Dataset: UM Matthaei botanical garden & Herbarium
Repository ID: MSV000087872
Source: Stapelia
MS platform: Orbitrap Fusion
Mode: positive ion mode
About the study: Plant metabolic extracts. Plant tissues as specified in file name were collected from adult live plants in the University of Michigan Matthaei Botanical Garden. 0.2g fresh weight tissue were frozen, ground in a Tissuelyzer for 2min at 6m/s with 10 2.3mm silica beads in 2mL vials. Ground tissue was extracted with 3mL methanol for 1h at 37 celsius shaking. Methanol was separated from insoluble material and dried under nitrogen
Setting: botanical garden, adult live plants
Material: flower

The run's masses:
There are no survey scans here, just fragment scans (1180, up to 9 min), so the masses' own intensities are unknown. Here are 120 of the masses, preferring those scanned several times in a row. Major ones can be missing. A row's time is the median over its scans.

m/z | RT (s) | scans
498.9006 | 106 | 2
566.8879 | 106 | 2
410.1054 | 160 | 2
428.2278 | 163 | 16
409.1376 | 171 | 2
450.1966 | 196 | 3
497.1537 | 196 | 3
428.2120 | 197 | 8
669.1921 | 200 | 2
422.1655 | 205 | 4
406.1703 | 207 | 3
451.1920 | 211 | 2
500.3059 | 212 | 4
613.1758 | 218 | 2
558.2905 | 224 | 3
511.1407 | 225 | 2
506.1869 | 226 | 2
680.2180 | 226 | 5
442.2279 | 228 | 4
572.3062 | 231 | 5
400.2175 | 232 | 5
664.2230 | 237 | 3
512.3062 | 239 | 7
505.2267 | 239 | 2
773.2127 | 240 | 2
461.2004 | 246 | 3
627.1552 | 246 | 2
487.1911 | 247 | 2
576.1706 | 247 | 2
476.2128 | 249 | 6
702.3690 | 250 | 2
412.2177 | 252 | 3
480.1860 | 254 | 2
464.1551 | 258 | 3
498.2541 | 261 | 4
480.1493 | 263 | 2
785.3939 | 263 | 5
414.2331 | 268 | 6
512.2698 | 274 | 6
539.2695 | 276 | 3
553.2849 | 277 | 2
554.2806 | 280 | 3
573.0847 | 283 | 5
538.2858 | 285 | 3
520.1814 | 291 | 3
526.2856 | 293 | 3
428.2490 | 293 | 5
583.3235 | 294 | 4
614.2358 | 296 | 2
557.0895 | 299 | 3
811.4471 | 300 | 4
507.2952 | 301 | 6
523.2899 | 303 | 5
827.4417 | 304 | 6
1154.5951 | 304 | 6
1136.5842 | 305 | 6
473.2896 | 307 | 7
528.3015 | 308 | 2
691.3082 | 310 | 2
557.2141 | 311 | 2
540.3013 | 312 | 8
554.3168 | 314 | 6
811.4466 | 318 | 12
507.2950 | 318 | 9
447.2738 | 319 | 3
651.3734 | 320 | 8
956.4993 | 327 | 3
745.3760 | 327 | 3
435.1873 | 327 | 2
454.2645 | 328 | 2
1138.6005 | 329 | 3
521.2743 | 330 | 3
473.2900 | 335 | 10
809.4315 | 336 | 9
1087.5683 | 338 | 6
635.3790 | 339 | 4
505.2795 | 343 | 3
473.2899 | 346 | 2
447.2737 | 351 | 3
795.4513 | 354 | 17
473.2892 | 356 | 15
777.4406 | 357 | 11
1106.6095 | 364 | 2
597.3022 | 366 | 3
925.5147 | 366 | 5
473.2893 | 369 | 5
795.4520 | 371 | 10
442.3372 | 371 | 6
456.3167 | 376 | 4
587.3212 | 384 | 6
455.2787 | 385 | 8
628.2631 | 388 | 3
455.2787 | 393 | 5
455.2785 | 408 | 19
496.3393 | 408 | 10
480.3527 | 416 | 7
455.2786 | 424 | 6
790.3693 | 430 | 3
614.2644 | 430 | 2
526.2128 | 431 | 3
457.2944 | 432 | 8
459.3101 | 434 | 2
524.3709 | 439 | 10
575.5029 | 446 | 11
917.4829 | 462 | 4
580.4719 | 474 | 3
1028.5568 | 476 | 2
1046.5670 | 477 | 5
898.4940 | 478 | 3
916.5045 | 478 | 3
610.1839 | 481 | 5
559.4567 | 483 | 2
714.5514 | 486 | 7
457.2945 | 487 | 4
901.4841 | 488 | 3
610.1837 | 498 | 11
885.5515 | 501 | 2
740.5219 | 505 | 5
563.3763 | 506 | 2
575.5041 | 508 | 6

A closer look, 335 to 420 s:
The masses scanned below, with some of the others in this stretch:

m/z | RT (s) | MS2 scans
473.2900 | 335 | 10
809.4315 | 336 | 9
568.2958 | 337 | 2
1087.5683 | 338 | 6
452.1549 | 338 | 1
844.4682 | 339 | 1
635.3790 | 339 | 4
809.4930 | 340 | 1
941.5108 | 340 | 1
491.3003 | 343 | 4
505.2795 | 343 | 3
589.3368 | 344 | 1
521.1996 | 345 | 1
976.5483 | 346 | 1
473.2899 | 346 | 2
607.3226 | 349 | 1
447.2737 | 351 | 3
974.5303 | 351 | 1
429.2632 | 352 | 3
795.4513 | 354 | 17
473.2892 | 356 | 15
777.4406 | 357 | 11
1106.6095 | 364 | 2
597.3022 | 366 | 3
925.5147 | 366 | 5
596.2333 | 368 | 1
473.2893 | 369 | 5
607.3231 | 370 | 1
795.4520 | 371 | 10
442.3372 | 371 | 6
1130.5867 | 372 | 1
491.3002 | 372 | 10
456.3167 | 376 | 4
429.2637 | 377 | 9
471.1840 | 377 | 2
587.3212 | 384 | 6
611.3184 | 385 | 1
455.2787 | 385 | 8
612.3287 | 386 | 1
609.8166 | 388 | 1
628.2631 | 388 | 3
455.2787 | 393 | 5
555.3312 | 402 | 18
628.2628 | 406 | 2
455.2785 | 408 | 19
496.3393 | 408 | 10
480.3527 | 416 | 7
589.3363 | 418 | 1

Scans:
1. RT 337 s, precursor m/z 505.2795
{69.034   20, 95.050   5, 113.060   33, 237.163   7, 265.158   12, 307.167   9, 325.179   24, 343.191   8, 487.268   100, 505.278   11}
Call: Neutral losses: H2O to 487.268. Fragments: 487.268 C28H39O7+, 113.060 C6H9O2+. Likely formula C28H40O8 ([M+H]+, ion C28H41O8+).

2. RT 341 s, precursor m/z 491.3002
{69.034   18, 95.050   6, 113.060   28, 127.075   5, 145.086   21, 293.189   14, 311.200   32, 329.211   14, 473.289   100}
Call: Composition C28H43O7+; not identified further. Likely class: Steroids and steroid derivatives.

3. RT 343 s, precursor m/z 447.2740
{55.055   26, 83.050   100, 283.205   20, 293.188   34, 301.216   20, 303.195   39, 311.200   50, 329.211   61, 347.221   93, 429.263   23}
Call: Assigned ions: 347.221 C21H31O4+, 329.211 C21H29O3+, 311.200 C21H27O2+, 303.195 C19H27O3+, 83.050 C5H7O+, 55.055 C4H7+. Composition C26H39O6+; not identified further.

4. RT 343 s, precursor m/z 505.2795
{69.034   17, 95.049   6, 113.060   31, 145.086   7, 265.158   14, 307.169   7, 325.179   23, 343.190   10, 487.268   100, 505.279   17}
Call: Neutral losses: H2O to 487.268. Assigned product ions: 487.268 C28H39O7+, 343.190 C21H27O4+, 325.179 C21H25O3+, 265.158 C19H21O+, 113.060 C6H9O2+, 69.034 C4H5O+. Likely formula C28H40O8 ([M+H]+, ion C28H41O8+).

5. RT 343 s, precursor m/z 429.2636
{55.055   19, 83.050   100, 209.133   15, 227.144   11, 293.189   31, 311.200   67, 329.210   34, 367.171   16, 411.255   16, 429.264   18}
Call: Peaks explained: 329.210 C21H29O3+, 311.200 C21H27O2+, 83.050 C5H7O+, 55.055 C4H7+. Composition C26H37O5+; not identified further.

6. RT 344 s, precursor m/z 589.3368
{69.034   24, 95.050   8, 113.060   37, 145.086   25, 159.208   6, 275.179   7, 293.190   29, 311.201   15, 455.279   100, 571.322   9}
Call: Assigned product ions: 455.279 C28H39O5+, 293.190 C21H25O+, 113.060 C6H9O2+. Composition C33H49O9+; not identified further. Likely class: Steroids and steroid derivatives.

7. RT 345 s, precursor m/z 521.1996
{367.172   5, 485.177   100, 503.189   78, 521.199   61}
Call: Neutral losses: H2O to 503.189. Assigned ions: 503.189 C24H32NaO10+, 367.172 C17H28NaO7+. Ion formula probably C24H34NaO11+.

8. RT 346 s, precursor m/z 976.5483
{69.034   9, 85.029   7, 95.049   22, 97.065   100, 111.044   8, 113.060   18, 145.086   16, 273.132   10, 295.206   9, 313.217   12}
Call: Fragments: 97.065 C6H9O+, 95.049 C6H7O+. Likely formula C48H78O19 ([M+NH4]+, ion C48H82NO19+). Likely class: Steroids and steroid derivatives.

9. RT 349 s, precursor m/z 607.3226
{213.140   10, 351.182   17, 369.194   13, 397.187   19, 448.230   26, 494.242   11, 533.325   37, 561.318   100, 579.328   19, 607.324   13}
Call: Neutral losses: CO to 579.328, CH2O2 to 561.318, C2H2O3 to 533.325. Ranked ion formulas (unconfirmed): C31H47N2O10+, score 0.70. Assuming C31H47N2O10+: fragments: 579.328 C30H47N2O9+, 561.318 C30H45N2O8+, 533.325 C29H45N2O7+, 397.187 C20H29O8+, 351.182 C19H27O6+, 213.140 C14H17N2+.

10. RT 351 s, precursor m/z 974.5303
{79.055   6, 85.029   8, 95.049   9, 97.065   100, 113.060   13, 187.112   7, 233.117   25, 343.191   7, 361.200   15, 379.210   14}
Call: Assigned product ions: 379.210 C21H31O6+, 361.200 C21H29O5+, 233.117 C14H17O3+, 97.065 C6H9O+. Ion formula probably C48H80NO19+.

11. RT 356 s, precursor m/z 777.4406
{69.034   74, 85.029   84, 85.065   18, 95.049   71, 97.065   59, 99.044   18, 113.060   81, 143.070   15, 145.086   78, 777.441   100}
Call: Fragments: 145.086 C7H13O3+, 113.060 C6H9O2+, 85.029 C4H5O2+. Composition C42H65O13+; not identified further.

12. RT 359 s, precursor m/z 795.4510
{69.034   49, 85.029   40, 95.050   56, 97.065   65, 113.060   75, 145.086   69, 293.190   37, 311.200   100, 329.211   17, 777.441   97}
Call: Peaks explained: 777.441 C42H65O13+, 311.200 C21H27O2+. Likely formula C42H66O14 ([M+H]+, ion C42H67O14+). Likely class: Steroids and steroid derivatives.
Chance of each structure for C42H66O14 [M+H]+: Tenacissoside H, CCC(C)C(=O)OC1C2C3(C)CCC(OC4CC(OC)C(OC5OC(C)C(O)C(OC)C5O)C(C)O4)CC3CCC23OC32CCC(C(C)=O)C2(C)C1OC(C)=O (0.29); COC1CC(OC2CCC3(C)C(=CCC45OC(C)C6CCC(=O)C6(C)C(CC43)O5)C2)OC(C)C1OC1CC(OC)C(OC2OC(C)C(O)C(OC)C2O)C(C)O1 (0.05); CCC(C)C(=O)OC1C(OC(C)=O)C2C3(C)CCC(OC4CC(OC)C(OC5OC(C)C(O)C(OC)C5O)C(C)O4)CC3CCC23OC32CCC(C(C)=O)C12C (0.04); something else (0.62)

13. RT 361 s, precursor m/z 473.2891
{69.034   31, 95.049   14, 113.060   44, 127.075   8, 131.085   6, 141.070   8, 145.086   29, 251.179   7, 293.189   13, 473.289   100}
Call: Assigned ions: 293.189 C21H25O+, 145.086 C7H13O3+, 141.070 C11H9+, 113.060 C6H9O2+, 95.049 C6H7O+, 69.034 C4H5O+. Composition C28H41O6+; not identified further.

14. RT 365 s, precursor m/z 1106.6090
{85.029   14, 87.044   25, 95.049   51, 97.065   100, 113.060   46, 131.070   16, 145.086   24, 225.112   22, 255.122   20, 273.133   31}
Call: Fragments: 113.060 C6H9O2+, 97.065 C6H9O+, 95.049 C6H7O+. Likely formula C54H88O22 ([M+NH4]+, ion C54H92NO22+). Likely class: Steroids and steroid derivatives.

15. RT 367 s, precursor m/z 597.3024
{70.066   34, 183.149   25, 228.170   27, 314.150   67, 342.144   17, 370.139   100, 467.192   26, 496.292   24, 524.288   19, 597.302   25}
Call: Assigned ions: 370.139 C19H20N3O5+, 314.150 C17H20N3O3+. Likely formula C30H40N6O7 ([M+H]+, ion C30H41N6O7+). Likely class: Carboxylic acids and derivatives.

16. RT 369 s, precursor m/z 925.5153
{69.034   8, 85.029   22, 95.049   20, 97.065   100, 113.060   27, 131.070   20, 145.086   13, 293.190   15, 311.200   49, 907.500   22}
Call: Fragments: 311.200 C21H27O2+, 113.060 C6H9O2+, 97.065 C6H9O+. Composition C48H77O17+; not identified further.

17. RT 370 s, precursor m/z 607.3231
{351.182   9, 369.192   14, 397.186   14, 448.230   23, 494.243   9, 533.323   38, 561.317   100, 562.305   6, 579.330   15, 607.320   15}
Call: Neutral losses: CO to 579.330, CH2O2 to 561.317, C2H2O3 to 533.323. Ranked ion formulas (unconfirmed): C31H47N2O10+, score 0.71. Assuming C31H47N2O10+: assigned ions: 561.317 C30H45N2O8+, 533.323 C29H45N2O7+.

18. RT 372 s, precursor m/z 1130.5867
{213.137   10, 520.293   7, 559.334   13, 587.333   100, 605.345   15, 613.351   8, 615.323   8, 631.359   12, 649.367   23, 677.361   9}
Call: Ion formula probably C56H89O23+. What was isolated is the M+1 isotope of that ion.

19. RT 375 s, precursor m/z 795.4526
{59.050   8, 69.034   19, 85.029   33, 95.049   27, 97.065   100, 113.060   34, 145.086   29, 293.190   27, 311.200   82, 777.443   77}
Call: Fragments: 777.443 C42H65O13+, 311.200 C21H27O2+, 97.065 C6H9O+. Likely formula C42H66O14 ([M+H]+, ion C42H67O14+). Likely class: Steroids and steroid derivatives.
Chance of each structure for C42H66O14 [M+H]+: Tenacissoside H, CCC(C)C(=O)OC1C2C3(C)CCC(OC4CC(OC)C(OC5OC(C)C(O)C(OC)C5O)C(C)O4)CC3CCC23OC32CCC(C(C)=O)C2(C)C1OC(C)=O (0.29); COC1CC(OC2CCC3(C)C(=CCC45OC(C)C6CCC(=O)C6(C)C(CC43)O5)C2)OC(C)C1OC1CC(OC)C(OC2OC(C)C(O)C(OC)C2O)C(C)O1 (0.05); CCC(C)C(=O)OC1C(OC(C)=O)C2C3(C)CCC(OC4CC(OC)C(OC5OC(C)C(O)C(OC)C5O)C(C)O4)CC3CCC23OC32CCC(C(C)=O)C12C (0.04); something else (0.62)

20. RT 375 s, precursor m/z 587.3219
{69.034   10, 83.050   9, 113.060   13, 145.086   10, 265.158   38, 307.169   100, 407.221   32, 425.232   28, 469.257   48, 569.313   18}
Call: Assigned product ions: 469.257 C28H37O6+, 307.169 C21H23O2+, 265.158 C19H21O+. Ion formula probably C33H47O9+. Likely class: Steroids and steroid derivatives.

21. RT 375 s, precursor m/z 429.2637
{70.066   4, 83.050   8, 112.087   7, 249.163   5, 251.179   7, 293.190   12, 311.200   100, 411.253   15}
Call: Fragment formulas: 411.253 C26H35O4+, 311.200 C21H27O2+, 293.190 C21H25O+. Composition C26H37O5+; not identified further. Likely class: Steroids and steroid derivatives.

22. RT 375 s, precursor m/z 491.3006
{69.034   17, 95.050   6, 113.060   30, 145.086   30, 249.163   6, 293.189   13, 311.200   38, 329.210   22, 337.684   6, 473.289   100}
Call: Assigned product ions: 473.289 C28H41O6+, 311.200 C21H27O2+. Likely formula C28H42O7 ([M+H]+, ion C28H43O7+). Likely class: Steroids and steroid derivatives.
Chance of each structure: COC1CC(OC2CCC3(C)C(=CCC4C3C(=O)C3OC(C)C5CCC4(O)C35C)C2)OC(C)C1O as [M+H]+ (0.09); COC1CC(OC2CCC3(C)C(=CCC4C3CC(O)C3(C)C(O)(C(C)=O)CCC43O)C2)OC(C)C1O as [M+H-H2O]+ (0.08); COC1CC(OC2CCC3(C)C(=CCC4C3CCC3(C)C5C6COC43OC5CO6)C2)OC(C)C1O as [M+H]+ (0.06); something else (0.77)

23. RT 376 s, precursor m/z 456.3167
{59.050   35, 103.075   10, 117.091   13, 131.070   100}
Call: Assigned ions: 131.070 C6H11O3+, 117.091 C6H13O2+, 59.050 C3H7O+. Likely formula C21H42O9 ([M+NH4]+, ion C21H46NO9+).
Chance of each structure for C21H42O9 [M+NH4]+: CC(O)COC(C)COC(C)COC(C)COC(C)COC(C)COC(C)C(=O)O (in silico) (0.15); CC(O)COC(C)COC(C)COC(C)COC(C)COC(C)COCCC(=O)O (0.05); something else (0.80)

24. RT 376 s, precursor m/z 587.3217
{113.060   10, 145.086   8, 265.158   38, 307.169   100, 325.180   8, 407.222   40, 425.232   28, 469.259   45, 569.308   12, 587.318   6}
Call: Fragment formulas: 469.259 C28H37O6+, 407.222 C26H31O4+, 307.169 C21H23O2+. Ion formula probably C33H47O9+. Likely class: Steroids and steroid derivatives.

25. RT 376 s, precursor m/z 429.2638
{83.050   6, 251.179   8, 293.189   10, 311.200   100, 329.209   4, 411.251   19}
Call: Fragments: 311.200 C21H27O2+, 293.189 C21H25O+, 251.179 C19H23+. Composition C26H37O5+; not identified further. Likely class: Steroids and steroid derivatives.

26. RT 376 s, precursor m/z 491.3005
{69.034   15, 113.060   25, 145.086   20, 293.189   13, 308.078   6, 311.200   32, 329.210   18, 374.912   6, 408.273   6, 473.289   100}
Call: Peaks explained: 473.289 C28H41O6+, 329.210 C21H29O3+, 311.200 C21H27O2+, 145.086 C7H13O3+, 113.060 C6H9O2+, 69.034 C4H5O+. Composition C28H43O7+; not identified further. Likely class: Steroids and steroid derivatives.

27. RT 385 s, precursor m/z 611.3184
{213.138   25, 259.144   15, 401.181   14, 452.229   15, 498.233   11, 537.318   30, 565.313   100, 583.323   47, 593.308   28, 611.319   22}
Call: Likely formula C31H42N6O7 ([M+H]+, ion C31H43N6O7+).

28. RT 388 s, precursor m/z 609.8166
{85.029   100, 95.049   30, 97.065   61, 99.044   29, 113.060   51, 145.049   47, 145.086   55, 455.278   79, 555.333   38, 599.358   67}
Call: Fragments with one fitting formula: 113.060 C6H9O2+, 99.044 C5H7O2+, 97.065 C6H9O+, 95.049 C6H7O+, 85.029 C4H5O2+.

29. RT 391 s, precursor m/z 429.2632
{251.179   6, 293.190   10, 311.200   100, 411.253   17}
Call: Fragment formulas: 411.253 C26H35O4+, 311.200 C21H27O2+, 293.190 C21H25O+. Composition C26H37O5+; not identified further.

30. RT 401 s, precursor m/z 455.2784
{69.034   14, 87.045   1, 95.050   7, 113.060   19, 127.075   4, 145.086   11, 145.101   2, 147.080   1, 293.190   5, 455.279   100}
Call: Fragment formulas: 293.190 C21H25O+, 145.086 C7H13O3+, 127.075 C7H11O2+, 113.060 C6H9O2+, 95.050 C6H7O+, 69.034 C4H5O+. Ion formula probably C28H39O5+.

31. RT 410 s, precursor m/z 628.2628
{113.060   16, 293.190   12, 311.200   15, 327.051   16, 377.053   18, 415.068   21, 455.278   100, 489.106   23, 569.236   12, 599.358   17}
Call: Fragments with one fitting formula: 113.060 C6H9O2+.

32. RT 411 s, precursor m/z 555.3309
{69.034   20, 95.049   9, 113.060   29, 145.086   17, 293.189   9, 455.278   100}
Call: Composition C33H47O7+; not identified further. Another ion of the same compound would help confirm this.

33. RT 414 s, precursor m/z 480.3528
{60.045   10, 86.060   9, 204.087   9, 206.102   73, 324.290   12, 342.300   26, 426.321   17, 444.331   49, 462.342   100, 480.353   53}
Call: Fragment formulas: 462.342 C24H48NO7+, 444.331 C24H46NO6+, 342.300 C20H40NO3+, 206.102 C8H16NO5+. Likely formula C24H49NO8 ([M+H]+, ion C24H50NO8+).

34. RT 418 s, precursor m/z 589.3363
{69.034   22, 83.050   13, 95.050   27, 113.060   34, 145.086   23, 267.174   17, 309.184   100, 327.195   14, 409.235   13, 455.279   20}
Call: Ion formula probably C33H49O9+.
Chance of each structure for C33H48O9 [M+H]+: CC1OC(OC2CCC3(C)C(CCC4C3CCC3(C)C(C5=CC(=O)OC5)C(OC=O)CC43O)C2)CC2OC(C)(C)OC12 (0.16); something else (0.84)

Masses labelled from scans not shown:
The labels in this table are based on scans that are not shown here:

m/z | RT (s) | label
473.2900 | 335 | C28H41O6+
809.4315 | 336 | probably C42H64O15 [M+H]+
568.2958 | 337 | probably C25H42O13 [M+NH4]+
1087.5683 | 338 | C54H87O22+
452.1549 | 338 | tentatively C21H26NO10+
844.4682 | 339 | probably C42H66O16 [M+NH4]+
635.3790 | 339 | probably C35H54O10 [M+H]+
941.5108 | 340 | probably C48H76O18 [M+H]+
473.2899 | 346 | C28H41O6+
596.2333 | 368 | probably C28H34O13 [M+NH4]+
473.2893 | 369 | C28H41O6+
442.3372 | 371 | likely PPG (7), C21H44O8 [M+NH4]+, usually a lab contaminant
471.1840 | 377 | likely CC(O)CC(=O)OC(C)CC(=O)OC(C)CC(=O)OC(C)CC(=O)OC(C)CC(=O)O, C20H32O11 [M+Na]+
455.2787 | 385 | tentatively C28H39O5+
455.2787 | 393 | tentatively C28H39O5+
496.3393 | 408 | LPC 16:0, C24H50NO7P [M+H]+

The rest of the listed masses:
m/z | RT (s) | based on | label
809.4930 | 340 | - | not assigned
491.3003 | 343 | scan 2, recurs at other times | C28H43O7+ (perhaps background, or a peak's tail)
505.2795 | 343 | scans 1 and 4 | probably C28H40O8 [M+H]+
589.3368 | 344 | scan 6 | C33H49O9+
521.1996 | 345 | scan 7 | tentatively C24H34NaO11+
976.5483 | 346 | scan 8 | probably C48H78O19 [M+NH4]+
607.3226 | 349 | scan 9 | not assigned
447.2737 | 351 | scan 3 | C26H39O6+
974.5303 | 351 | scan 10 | tentatively C48H80NO19+
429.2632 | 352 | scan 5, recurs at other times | C26H37O5+ (perhaps background, or a peak's tail)
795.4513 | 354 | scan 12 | probably C42H66O14 [M+H]+
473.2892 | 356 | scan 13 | C28H41O6+
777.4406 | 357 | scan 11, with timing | probably [M+H-H2O]+ of the molecule that gives 795.4513 (C42H66O14)
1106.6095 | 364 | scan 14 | probably C54H88O22 [M+NH4]+
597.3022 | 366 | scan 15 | probably C30H40N6O7 [M+H]+
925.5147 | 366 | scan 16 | C48H77O17+
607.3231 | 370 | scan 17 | not assigned
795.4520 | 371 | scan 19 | probably C42H66O14 [M+H]+
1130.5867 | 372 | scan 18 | perhaps an isotope peak of C56H89O23+
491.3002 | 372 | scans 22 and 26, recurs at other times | probably C28H42O7 [M+H]+ (perhaps background, or a peak's tail)
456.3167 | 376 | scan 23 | probably C21H42O9 [M+NH4]+
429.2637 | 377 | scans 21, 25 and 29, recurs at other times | C26H37O5+ (perhaps background, or a peak's tail)
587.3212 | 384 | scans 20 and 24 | tentatively C33H47O9+
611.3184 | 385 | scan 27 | probably C31H42N6O7 [M+H]+
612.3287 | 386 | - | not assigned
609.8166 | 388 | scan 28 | not assigned
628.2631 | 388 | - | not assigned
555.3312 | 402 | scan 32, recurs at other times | probably C33H47O7+ (perhaps background, or a peak's tail)
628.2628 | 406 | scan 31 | not assigned
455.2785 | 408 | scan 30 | tentatively C28H39O5+
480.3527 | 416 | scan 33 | probably C24H49NO8 [M+H]+
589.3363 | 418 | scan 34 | tentatively C33H49O9+

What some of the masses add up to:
- At 354 s, 2 masses probably come from one molecule, C42H66O14: 795.4513 [M+H]+ and 777.4406 [M+H-H2O]+.